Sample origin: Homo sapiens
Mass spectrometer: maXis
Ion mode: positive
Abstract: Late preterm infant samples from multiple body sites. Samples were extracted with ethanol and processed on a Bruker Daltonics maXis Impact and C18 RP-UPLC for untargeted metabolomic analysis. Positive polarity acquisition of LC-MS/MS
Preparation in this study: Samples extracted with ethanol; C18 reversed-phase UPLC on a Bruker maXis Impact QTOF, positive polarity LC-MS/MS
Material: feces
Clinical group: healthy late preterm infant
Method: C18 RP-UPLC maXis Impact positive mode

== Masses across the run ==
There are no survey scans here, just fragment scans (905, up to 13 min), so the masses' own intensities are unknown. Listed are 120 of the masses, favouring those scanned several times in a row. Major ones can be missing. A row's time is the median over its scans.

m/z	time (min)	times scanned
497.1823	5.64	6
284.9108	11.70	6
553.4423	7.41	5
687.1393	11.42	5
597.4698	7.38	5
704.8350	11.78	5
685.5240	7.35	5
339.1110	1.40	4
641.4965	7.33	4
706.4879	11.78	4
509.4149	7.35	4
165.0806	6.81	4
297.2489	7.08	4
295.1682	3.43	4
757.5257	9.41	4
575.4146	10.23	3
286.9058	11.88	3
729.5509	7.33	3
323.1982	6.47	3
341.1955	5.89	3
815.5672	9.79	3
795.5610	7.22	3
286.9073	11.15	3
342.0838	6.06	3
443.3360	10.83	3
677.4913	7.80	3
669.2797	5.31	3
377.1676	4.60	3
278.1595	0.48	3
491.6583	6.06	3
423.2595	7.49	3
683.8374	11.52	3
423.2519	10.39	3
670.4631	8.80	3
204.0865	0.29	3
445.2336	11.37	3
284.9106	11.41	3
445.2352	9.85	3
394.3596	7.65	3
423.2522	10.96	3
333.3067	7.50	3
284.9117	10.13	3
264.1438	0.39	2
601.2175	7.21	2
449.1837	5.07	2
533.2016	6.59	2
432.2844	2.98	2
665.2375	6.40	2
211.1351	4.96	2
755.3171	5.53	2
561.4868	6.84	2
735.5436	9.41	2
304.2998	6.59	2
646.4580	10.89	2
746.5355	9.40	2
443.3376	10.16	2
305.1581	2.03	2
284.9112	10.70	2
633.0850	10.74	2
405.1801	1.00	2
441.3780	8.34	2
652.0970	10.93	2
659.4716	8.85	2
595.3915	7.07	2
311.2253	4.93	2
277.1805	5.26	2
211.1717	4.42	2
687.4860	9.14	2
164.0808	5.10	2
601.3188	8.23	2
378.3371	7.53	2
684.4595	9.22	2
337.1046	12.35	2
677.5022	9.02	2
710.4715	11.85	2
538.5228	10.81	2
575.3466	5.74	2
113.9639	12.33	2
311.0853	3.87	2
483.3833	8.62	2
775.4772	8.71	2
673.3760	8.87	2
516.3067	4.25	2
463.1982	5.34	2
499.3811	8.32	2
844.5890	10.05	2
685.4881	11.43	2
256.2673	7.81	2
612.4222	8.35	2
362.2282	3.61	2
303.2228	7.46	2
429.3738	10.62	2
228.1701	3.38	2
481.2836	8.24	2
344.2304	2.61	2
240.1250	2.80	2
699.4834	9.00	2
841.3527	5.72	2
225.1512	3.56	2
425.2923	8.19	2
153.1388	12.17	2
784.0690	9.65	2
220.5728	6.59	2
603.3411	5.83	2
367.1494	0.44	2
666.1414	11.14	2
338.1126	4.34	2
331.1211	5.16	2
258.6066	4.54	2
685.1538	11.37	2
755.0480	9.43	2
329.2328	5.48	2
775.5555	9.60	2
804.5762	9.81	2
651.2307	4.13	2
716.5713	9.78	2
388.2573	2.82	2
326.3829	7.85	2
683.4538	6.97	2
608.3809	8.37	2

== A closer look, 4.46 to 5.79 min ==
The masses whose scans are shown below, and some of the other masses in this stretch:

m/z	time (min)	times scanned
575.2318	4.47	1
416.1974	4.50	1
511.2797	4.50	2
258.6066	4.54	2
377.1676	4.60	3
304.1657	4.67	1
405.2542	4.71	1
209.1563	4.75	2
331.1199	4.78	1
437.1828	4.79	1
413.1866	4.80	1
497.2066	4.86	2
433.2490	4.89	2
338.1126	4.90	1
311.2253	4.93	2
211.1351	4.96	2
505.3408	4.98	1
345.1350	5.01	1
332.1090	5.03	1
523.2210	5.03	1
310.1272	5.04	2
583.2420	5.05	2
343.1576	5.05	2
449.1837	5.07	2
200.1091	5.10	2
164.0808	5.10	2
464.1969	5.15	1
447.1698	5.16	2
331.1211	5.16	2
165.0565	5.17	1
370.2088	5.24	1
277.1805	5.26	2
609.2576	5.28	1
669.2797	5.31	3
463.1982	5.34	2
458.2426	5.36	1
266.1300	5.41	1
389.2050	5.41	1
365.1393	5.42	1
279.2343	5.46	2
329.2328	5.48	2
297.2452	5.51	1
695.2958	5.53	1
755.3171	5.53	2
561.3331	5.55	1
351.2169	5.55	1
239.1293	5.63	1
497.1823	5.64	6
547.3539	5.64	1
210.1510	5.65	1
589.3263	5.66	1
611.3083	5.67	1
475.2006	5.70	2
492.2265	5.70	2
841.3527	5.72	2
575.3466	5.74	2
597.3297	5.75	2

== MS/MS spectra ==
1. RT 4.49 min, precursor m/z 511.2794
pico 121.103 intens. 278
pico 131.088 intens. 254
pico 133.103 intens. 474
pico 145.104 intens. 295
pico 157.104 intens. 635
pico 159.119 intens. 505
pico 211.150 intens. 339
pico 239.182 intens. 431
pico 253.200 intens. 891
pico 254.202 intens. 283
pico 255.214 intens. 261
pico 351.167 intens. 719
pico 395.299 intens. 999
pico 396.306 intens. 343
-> Ion formula probably C27H43O7S+. A better scan would help confirm this.
Peak assignments: 121.103 = C9H13+ | 131.088 = C10H11+ | 133.103 = C10H13+ | 145.104 = C8H17S+ | 159.119 = C12H15+ | 211.150 = C16H19+ | 253.200 = C16H29S+ | 351.167 = C19H27O4S+ | 395.299 = C24H43O2S+

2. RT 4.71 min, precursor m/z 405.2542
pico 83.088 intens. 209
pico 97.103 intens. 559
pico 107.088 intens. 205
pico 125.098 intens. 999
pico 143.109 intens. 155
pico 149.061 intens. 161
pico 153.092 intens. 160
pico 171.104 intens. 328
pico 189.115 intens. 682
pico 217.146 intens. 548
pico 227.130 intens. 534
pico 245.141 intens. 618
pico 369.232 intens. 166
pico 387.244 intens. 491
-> Ion formula probably C20H37O8+.
Peak assignments: 97.103 = C7H13+ | 107.088 = C8H11+ | 125.098 = C8H13O+ | 143.109 = C8H15O2+ | 149.061 = C9H9O2+ | 153.092 = C9H13O2+ | 171.104 = C9H15O3+ | 189.115 = C9H17O4+ | 217.146 = C11H21O4+ | 227.130 = C12H19O4+ | 245.141 = C12H21O5+ | 369.232 = C20H33O6+ | 387.244 = C20H35O7+

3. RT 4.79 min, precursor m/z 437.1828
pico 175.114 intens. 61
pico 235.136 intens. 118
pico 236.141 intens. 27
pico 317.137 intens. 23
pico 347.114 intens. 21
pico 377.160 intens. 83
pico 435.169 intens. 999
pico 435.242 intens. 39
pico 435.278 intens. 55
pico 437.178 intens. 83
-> Ion formula probably C20H30NaO9+. A better scan would help confirm this. Some main peaks are unassigned, so the spectrum may be mixed.

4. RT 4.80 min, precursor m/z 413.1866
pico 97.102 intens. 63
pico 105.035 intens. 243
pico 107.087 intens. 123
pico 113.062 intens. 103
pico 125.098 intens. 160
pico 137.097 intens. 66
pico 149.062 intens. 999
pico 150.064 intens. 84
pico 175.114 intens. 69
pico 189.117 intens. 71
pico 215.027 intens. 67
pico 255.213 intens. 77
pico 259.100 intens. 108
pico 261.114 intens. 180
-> Ion formula probably C20H29O9+. A better scan would help confirm this.
Peak assignments: 97.102 = C7H13+ | 105.035 = C7H5O+ | 107.087 = C8H11+ | 113.062 = C6H9O2+ | 125.098 = C8H13O+ | 137.097 = C9H13O+ | 149.062 = C9H9O2+ | 175.114 = C12H15O+ | 261.114 = C15H17O4+

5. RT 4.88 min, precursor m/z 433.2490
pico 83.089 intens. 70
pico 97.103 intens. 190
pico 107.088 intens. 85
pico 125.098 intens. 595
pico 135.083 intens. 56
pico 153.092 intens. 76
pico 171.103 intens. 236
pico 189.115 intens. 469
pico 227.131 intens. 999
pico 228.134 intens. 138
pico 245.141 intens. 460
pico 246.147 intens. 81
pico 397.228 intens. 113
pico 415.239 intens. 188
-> Ion formula probably C21H37O9+.
Peak assignments: 97.103 = C7H13+ | 125.098 = C8H13O+ | 135.083 = C9H11O+ | 153.092 = C9H13O2+ | 171.103 = C9H15O3+ | 189.115 = C9H17O4+ | 227.131 = C12H19O4+ | 245.141 = C12H21O5+ | 397.228 = C21H33O7+ | 415.239 = C21H35O8+

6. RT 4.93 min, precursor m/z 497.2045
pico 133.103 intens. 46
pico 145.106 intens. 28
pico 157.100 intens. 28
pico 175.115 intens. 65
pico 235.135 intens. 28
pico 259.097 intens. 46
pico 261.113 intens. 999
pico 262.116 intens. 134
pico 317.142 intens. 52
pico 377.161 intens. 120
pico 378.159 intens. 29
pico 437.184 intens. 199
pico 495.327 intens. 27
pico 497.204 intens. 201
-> Ion formula probably C22H34NaO11+. A better scan would help confirm this.
Peak assignments: 133.103 = C10H13+ | 497.204 = C22H34NaO11+ precursor

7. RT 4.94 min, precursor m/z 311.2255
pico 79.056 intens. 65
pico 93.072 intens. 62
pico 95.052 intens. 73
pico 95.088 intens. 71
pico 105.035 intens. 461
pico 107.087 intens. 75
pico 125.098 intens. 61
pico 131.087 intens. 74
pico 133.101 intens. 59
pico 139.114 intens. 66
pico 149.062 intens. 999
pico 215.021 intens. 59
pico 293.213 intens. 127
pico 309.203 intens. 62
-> C18H31O4+; most likely C18H30O4 as [M+H]+. No structure assigned.
Peak assignments: 79.056 = C6H7+ | 93.072 = C7H9+ | 95.088 = C7H11+ | 105.035 = C7H5O+ | 107.087 = C8H11+ | 125.098 = C8H13O+ | 131.087 = C10H11+ | 133.101 = C10H13+ | 139.114 = C9H15O+ | 149.062 = C9H9O2+ | 293.213 = C18H29O3+

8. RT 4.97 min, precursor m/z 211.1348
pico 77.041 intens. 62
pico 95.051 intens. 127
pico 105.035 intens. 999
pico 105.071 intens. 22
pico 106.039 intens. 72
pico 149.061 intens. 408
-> C12H19O3+; most likely C12H18O3 as [M+H]+. No structure assigned. A better scan would help confirm this.
Peak assignments: 77.041 = C6H5+ | 95.051 = C6H7O+ | 105.035 = C7H5O+ | 149.061 = C9H9O2+

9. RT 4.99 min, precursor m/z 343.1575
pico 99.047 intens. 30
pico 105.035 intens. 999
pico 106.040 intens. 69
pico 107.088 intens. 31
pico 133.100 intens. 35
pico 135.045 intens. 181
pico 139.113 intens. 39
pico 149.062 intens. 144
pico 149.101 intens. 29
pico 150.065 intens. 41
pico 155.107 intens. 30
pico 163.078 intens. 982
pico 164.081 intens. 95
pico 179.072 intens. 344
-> [M+H]+ of C20H22O5; a weak lead is Di(propylene glycol) dibenzoate, CC(COCC(C)OC(=O)c1ccccc1)OC(=O)c1ccccc1 or something close to it. A better scan would help confirm this.
Peak assignments: 105.035 = C7H5O+ | 135.045 = C8H7O2+ | 149.062 = C9H9O2+ | 163.078 = C10H11O2+ | 179.072 = C10H11O3+
Chance of each structure for C20H22O5 [M+H]+: Di(propylene glycol) dibenzoate, CC(COCC(C)OC(=O)c1ccccc1)OC(=O)c1ccccc1 0.29 | 2-(2-benzoyloxypropoxy)propyl benzoate, CC(COC(=O)c1ccccc1)OCC(C)OC(=O)c1ccccc1 0.17 | 3-(3-benzoyloxypropoxy)propyl benzoate, O=C(OCCCOCCCOC(=O)c1ccccc1)c1ccccc1 0.08 | 3-(2-benzoyloxypropoxy)propyl benzoate, CC(COCCCOC(=O)c1ccccc1)OC(=O)c1ccccc1 0.03 | other 0.43

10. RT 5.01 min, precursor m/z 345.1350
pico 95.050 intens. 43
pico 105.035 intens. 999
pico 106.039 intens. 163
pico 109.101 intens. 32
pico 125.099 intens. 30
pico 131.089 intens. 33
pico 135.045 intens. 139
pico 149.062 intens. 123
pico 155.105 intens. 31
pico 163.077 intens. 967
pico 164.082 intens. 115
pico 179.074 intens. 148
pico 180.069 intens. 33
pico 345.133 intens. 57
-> Formula candidates: C20H17N4O2+, score 0.29.

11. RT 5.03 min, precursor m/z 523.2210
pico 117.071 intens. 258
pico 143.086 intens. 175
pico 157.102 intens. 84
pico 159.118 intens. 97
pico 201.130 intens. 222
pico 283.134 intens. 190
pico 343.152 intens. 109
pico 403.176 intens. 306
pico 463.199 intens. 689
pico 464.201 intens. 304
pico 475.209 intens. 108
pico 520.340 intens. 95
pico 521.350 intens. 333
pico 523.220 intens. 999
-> C24H36NaO11+; most likely C24H36O11 as [M+Na]+. No structure assigned. A better scan would help confirm this.
Peak assignments: 117.071 = C9H9+ | 143.086 = C11H11+ | 157.102 = C12H13+ | 159.118 = C12H15+ | 201.130 = C14H17O+ | 343.152 = C18H24NaO5+ | 523.220 = C24H36NaO11+ precursor

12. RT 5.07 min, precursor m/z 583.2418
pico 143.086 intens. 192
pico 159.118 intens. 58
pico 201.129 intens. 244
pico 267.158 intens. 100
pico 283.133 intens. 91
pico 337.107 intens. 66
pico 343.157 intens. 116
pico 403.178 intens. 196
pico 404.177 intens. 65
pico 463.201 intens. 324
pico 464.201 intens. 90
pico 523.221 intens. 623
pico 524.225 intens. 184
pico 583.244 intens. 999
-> Ion formula probably C28H39O13+. A better scan would help confirm this.
Peak assignments: 143.086 = C11H11+ | 159.118 = C12H15+ | 201.129 = C14H17O+ | 267.158 = C15H23O4+ | 283.133 = C18H19O3+ | 343.157 = C20H23O5+ | 403.178 = C22H27O7+ | 463.201 = C24H31O9+ | 523.221 = C26H35O11+ | 583.244 = C28H39O13+ precursor

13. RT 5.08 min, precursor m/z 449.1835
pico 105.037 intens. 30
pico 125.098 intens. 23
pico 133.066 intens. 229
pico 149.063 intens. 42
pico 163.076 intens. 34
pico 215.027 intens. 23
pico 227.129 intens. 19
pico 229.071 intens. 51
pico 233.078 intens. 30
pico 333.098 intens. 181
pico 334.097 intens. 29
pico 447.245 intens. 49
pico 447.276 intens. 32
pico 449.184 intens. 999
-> Ion formula probably C21H30NaO9+. A better scan would help confirm this.
Peak assignments: 125.098 = C8H13O+ | 133.066 = C9H9O+ | 163.076 = C10H11O2+ | 233.078 = C11H14NaO4+ | 333.098 = C15H18NaO7+ | 449.184 = C21H30NaO9+ precursor

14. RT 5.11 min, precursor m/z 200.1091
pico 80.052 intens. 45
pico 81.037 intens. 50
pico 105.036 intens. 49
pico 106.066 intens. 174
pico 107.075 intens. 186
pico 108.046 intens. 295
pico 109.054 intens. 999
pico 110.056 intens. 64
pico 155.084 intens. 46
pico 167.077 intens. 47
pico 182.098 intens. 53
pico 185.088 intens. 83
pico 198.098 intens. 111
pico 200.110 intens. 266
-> [M+H]+ of C13H13NO; a weak lead is 3-(4-methylanilino)phenol, Cc1ccc(Nc2cccc(O)c2)cc1 or something close to it. Class: Benzene and substituted derivatives.
Peak assignments: 105.036 = C7H5O+ | 106.066 = C7H8N+ | 108.046 = C6H6NO+ | 182.098 = C13H12N+ | 200.110 = C13H14NO+ precursor

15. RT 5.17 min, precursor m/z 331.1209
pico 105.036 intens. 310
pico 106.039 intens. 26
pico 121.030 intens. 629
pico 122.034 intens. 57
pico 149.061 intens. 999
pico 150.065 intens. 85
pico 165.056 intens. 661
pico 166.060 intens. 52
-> C18H19O6+; most likely C18H18O6 as [M+H]+. No structure assigned. Class: Benzene and substituted derivatives. A better scan would help confirm this.
Peak assignments: 105.036 = C7H5O+ | 121.030 = C7H5O2+ | 149.061 = C9H9O2+ | 165.056 = C9H9O3+
Chance of each structure for C18H18O6 [M+H]+: O=C(OCCOCCOC(=O)c1ccc(O)cc1)c1ccccc1 (in silico) 0.14 | O=C(OCCOCCOC(=O)c1ccccc1O)c1ccccc1 (in silico) 0.05 | other 0.81

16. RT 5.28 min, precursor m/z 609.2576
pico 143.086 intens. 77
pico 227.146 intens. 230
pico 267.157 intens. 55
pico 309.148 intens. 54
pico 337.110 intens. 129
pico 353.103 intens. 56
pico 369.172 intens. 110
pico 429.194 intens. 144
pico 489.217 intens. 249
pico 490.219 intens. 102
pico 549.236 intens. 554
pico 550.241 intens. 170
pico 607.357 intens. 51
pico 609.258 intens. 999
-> C28H42NaO13+; most likely C28H42O13 as [M+Na]+. No structure assigned. A better scan would help confirm this.
Peak assignments: 143.086 = C11H11+ | 227.146 = C16H19O+ | 337.110 = C11H22NaO10+ | 353.103 = C11H22NaO11+ | 369.172 = C20H26NaO5+ | 429.194 = C22H30NaO7+ | 609.258 = C28H42NaO13+ precursor

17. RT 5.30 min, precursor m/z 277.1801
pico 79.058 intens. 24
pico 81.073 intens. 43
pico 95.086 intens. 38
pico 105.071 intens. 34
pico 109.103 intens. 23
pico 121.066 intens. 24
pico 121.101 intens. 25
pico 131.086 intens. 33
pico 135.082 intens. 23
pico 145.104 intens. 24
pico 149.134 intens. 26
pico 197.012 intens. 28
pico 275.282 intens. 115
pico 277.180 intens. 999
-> Ion formula probably C17H25O3+.
Peak assignments: 95.086 = C7H11+ | 105.071 = C8H9+ | 109.103 = C8H13+ | 121.066 = C8H9O+ | 121.101 = C9H13+ | 131.086 = C10H11+ | 135.082 = C9H11O+ | 149.134 = C11H17+ | 277.180 = C17H25O3+ precursor

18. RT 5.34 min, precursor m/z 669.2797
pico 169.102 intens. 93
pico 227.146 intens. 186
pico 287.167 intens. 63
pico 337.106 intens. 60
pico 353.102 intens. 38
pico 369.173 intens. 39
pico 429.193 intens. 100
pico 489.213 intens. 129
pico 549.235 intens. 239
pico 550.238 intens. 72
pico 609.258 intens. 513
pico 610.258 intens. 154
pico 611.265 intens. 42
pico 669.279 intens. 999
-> Ion formula probably C30H46NaO15+.
Peak assignments: 169.102 = C13H13+ | 227.146 = C16H19O+ | 287.167 = C18H23O3+ | 369.173 = C20H26NaO5+ | 429.193 = C22H30NaO7+ | 489.213 = C24H34NaO9+ | 669.279 = C30H46NaO15+ precursor

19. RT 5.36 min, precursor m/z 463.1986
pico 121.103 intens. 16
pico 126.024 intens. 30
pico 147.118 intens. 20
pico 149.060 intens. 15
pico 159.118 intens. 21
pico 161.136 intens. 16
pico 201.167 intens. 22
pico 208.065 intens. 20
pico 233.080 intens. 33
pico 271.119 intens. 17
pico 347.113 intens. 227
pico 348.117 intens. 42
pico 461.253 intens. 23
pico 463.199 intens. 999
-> Ion formula probably C22H32NaO9+. A better scan would help confirm this.
Peak assignments: 121.103 = C9H13+ | 147.118 = C11H15+ | 159.118 = C12H15+ | 201.167 = C15H21+ | 347.113 = C16H20NaO7+ | 463.199 = C22H32NaO9+ precursor

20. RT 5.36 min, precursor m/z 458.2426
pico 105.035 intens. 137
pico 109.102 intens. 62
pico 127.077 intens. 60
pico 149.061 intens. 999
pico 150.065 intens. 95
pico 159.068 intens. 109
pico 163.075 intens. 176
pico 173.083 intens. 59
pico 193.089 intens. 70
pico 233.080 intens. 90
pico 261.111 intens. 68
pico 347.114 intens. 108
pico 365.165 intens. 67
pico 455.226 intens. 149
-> C22H36NO9+; most likely C22H32O9 as [M+NH4]+. No structure assigned. A better scan would help confirm this.
Peak assignments: 105.035 = C7H5O+ | 109.102 = C8H13+ | 127.077 = C7H11O2+ | 149.061 = C9H9O2+ | 163.075 = C10H11O2+ | 173.083 = C8H13O4+ | 233.080 = C13H13O4+ | 365.165 = C19H25O7+

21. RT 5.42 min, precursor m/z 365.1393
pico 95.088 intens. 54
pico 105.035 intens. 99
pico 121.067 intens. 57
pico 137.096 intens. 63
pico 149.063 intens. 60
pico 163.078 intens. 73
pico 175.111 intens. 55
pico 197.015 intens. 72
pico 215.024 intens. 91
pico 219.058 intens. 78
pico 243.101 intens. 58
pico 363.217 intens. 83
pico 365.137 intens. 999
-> Ion formula probably C20H22NaO5+. A better scan would help confirm this.

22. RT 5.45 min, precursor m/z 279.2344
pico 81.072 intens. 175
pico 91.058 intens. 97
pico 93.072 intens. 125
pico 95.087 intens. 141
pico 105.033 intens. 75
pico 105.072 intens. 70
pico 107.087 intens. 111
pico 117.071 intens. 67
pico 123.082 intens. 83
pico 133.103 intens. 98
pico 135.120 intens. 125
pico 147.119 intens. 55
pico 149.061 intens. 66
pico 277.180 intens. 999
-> Ion formula probably C18H31O2+. Some main peaks are unassigned, so the spectrum may be mixed.

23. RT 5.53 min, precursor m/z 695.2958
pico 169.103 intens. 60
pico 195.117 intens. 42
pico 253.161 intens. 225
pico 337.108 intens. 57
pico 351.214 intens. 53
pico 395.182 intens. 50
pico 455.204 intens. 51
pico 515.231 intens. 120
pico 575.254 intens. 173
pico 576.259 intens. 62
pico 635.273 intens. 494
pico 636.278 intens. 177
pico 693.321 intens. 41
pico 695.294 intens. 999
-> Ion formula probably C32H48NaO15+. A better scan would help confirm this.
Peak assignments: 169.103 = C13H13+ | 253.161 = C18H21O+ | 395.182 = C22H28NaO5+ | 455.204 = C24H32NaO7+ | 695.294 = C32H48NaO15+ precursor

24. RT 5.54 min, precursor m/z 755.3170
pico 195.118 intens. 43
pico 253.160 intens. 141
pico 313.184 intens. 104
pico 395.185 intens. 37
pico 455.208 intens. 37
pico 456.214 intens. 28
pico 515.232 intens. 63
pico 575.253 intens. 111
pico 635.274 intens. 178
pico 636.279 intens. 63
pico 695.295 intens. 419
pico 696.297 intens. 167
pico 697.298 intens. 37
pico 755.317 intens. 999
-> Ion formula probably C34H52NaO17+.
Peak assignments: 195.118 = C15H15+ | 755.317 = C34H52NaO17+ precursor

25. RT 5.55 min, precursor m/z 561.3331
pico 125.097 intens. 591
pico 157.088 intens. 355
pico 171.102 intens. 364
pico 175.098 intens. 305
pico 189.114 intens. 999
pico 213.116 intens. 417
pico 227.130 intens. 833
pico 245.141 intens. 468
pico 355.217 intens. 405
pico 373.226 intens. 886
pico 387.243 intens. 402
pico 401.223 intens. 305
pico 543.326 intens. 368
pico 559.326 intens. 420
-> Ion formula probably C28H49O11+.
Peak assignments: 125.097 = C8H13O+ | 157.088 = C8H13O3+ | 171.102 = C9H15O3+ | 175.098 = C8H15O4+ | 189.114 = C9H17O4+ | 227.130 = C12H19O4+ | 245.141 = C12H21O5+ | 355.217 = C19H31O6+ | 373.226 = C19H33O7+ | 387.243 = C20H35O7+ | 401.223 = C20H33O8+

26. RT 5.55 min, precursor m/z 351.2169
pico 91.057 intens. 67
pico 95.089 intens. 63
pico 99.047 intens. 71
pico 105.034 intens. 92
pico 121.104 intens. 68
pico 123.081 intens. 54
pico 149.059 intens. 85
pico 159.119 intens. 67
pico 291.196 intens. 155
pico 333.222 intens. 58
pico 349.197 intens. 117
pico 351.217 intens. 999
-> Ion formula probably C20H31O5+.
Peak assignments: 105.034 = C7H5O+ | 123.081 = C8H11O+ | 149.059 = C9H9O2+ | 159.119 = C12H15+ | 291.196 = C18H27O3+ | 351.217 = C20H31O5+ precursor

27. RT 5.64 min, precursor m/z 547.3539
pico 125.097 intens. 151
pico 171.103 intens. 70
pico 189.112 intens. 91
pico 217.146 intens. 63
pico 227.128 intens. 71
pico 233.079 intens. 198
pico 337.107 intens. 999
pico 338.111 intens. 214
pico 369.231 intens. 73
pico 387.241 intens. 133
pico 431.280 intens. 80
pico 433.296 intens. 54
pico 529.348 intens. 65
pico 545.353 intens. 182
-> Ion formula probably C28H51O10+. A better scan would help confirm this.

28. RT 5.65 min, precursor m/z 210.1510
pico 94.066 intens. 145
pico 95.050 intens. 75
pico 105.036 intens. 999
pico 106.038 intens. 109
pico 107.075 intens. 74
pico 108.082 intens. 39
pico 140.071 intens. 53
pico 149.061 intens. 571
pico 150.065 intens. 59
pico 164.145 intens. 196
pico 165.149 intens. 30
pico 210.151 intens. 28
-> Ion formula probably C12H20NO2+. A better scan would help confirm this. Some main peaks are unassigned, so the spectrum may be mixed.

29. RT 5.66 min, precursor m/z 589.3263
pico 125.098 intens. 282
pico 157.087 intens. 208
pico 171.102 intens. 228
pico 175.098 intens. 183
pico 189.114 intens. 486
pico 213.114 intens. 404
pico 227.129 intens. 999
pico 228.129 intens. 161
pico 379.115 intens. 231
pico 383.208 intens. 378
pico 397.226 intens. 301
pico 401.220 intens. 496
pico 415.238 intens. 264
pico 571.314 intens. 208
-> Ion formula probably C29H49O12+.
Peak assignments: 125.098 = C8H13O+ | 157.087 = C8H13O3+ | 171.102 = C9H15O3+ | 175.098 = C8H15O4+ | 189.114 = C9H17O4+ | 213.114 = C11H17O4+ | 227.129 = C12H19O4+ | 383.208 = C20H31O7+ | 397.226 = C21H33O7+ | 401.220 = C20H33O8+ | 415.238 = C21H35O8+ | 571.314 = C29H47O11+

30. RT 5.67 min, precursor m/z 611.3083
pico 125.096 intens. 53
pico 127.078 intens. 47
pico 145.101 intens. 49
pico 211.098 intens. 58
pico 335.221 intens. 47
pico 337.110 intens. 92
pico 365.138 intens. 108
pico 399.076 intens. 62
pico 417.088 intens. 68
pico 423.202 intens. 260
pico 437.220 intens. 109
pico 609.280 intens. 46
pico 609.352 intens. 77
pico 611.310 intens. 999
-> Ion formula probably C29H48NaO12+.
Peak assignments: 125.096 = C8H13O+ | 211.098 = C11H15O4+ | 337.110 = C11H22NaO10+ | 611.310 = C29H48NaO12+ precursor

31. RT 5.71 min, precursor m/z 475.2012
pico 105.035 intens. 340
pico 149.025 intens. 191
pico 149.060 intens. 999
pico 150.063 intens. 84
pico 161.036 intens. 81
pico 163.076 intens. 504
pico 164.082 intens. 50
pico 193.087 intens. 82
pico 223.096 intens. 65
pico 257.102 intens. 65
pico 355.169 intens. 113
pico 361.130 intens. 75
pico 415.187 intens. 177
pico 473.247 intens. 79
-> C25H31O9+; most likely C25H30O9 as [M+H]+. No structure assigned. Another ion of the same compound would help confirm this.
Peak assignments: 105.035 = C7H5O+ | 149.025 = C8H5O3+ | 149.060 = C9H9O2+ | 163.076 = C10H11O2+ | 193.087 = C11H13O3+ | 223.096 = C12H15O4+ | 257.102 = C12H17O6+ | 361.130 = C19H21O7+

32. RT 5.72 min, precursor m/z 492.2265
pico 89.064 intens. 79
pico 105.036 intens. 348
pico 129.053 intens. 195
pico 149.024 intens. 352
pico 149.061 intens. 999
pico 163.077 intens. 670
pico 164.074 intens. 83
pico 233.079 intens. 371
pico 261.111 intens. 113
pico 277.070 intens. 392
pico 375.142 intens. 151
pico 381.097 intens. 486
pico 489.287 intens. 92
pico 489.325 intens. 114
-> Elutes with scan 31, and together they fit one molecule, C25H30O9, as [M+H]+ there and [M+NH4]+ here. The ion is then C25H34NO9+.
Peak assignments: 105.036 = C7H5O+ | 149.024 = C8H5O3+ | 149.061 = C9H9O2+ | 163.077 = C10H11O2+ | 261.111 = C15H17O4+ | 277.070 = C14H13O6+ | 375.142 = C20H23O7+

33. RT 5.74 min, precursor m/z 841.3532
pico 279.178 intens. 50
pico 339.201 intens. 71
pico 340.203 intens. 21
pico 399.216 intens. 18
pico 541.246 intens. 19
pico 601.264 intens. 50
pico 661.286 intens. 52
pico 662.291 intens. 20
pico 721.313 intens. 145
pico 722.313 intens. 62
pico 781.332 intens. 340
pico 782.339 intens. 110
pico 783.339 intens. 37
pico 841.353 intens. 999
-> Mass differences fit C2H4O2 to 781.332, C6H12O6 to 661.286.

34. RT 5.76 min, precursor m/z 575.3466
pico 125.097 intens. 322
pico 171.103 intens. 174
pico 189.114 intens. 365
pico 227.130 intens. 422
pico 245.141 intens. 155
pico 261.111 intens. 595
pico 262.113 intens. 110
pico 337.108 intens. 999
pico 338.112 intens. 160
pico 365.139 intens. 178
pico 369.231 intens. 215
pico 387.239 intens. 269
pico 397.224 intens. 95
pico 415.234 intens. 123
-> Ion formula probably C29H51O11+. A better scan would help confirm this.
Peak assignments: 125.097 = C8H13O+ | 171.103 = C9H15O3+ | 189.114 = C9H17O4+ | 227.130 = C12H19O4+ | 245.141 = C12H21O5+ | 261.111 = C15H17O4+ | 369.231 = C20H33O6+ | 387.239 = C20H35O7+ | 397.224 = C21H33O7+ | 415.234 = C21H35O8+

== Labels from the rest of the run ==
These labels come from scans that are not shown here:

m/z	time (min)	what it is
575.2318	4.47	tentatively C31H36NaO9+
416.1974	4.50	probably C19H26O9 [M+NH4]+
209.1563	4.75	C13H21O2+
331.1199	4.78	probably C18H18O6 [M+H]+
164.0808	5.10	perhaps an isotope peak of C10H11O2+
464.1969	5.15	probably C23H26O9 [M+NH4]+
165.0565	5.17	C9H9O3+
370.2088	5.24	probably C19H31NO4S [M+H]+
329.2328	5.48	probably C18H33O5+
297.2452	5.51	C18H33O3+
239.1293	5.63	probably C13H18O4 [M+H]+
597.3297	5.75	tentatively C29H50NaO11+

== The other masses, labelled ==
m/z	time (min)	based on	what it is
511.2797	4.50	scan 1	tentatively C27H43O7S+
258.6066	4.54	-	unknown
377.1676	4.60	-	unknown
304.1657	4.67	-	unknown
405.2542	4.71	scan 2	tentatively C20H37O8+
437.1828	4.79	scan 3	tentatively C20H30NaO9+ (the spectrum may be mixed)
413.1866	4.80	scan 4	tentatively C20H29O9+
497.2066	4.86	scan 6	tentatively C22H34NaO11+
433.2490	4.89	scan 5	tentatively C21H37O9+
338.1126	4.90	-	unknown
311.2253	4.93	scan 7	probably C18H30O4 [M+H]+
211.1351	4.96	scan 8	probably C12H18O3 [M+H]+
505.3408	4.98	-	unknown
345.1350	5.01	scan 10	unknown
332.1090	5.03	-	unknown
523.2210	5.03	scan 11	probably C24H36O11 [M+Na]+
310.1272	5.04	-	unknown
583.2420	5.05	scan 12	tentatively C28H39O13+
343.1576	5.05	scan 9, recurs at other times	tentatively Di(propylene glycol) dibenzoate or an isomer, C20H22O5 [M+H]+, usually a lab contaminant (perhaps background, or a peak's tail)
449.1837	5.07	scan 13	tentatively C21H30NaO9+
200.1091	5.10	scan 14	tentatively 3-(4-methylanilino)phenol or an isomer, C13H13NO [M+H]+
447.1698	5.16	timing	probably [M+H]+ of the molecule that gives 464.1969 (C23H26O9)
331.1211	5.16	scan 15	probably C18H18O6 [M+H]+
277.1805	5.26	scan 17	tentatively C17H25O3+
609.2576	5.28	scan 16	probably C28H42O13 [M+Na]+
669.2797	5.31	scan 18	tentatively C30H46NaO15+
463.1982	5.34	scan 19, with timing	probably [M+Na]+ of the molecule that gives 458.2426 (C22H32O9)
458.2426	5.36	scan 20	probably C22H32O9 [M+NH4]+
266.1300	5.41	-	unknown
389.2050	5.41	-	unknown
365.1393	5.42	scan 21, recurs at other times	tentatively C20H22NaO5+ (perhaps background, or a peak's tail)
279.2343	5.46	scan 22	tentatively C18H31O2+ (the spectrum may be mixed)
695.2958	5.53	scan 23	tentatively C32H48NaO15+
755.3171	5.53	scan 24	tentatively C34H52NaO17+
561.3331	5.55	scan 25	tentatively C28H49O11+
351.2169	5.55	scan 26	tentatively C20H31O5+
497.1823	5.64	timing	probably [M+Na]+ of the molecule that gives 475.2006 (C25H30O9)
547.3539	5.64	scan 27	tentatively C28H51O10+
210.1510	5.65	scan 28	tentatively C12H20NO2+ (the spectrum may be mixed)
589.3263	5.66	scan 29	tentatively C29H49O12+
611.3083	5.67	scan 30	tentatively C29H48NaO12+
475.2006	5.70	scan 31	probably C25H30O9 [M+H]+
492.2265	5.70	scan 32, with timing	probably [M+NH4]+ of the molecule that gives 475.2006 (C25H30O9)
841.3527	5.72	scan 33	unknown
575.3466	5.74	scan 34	tentatively C29H51O11+

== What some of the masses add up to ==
- At 5.15 min, 2 masses probably come from one molecule, C23H26O9: 464.1969 [M+NH4]+ and 447.1698 [M+H]+.
- At 5.36 min, 2 masses probably come from one molecule, C22H32O9: 458.2426 [M+NH4]+ and 463.1982 [M+Na]+.
- At 5.70 min, 3 masses probably come from one molecule, C25H30O9: 475.2006 [M+H]+, 497.1823 [M+Na]+ and 492.2265 [M+NH4]+.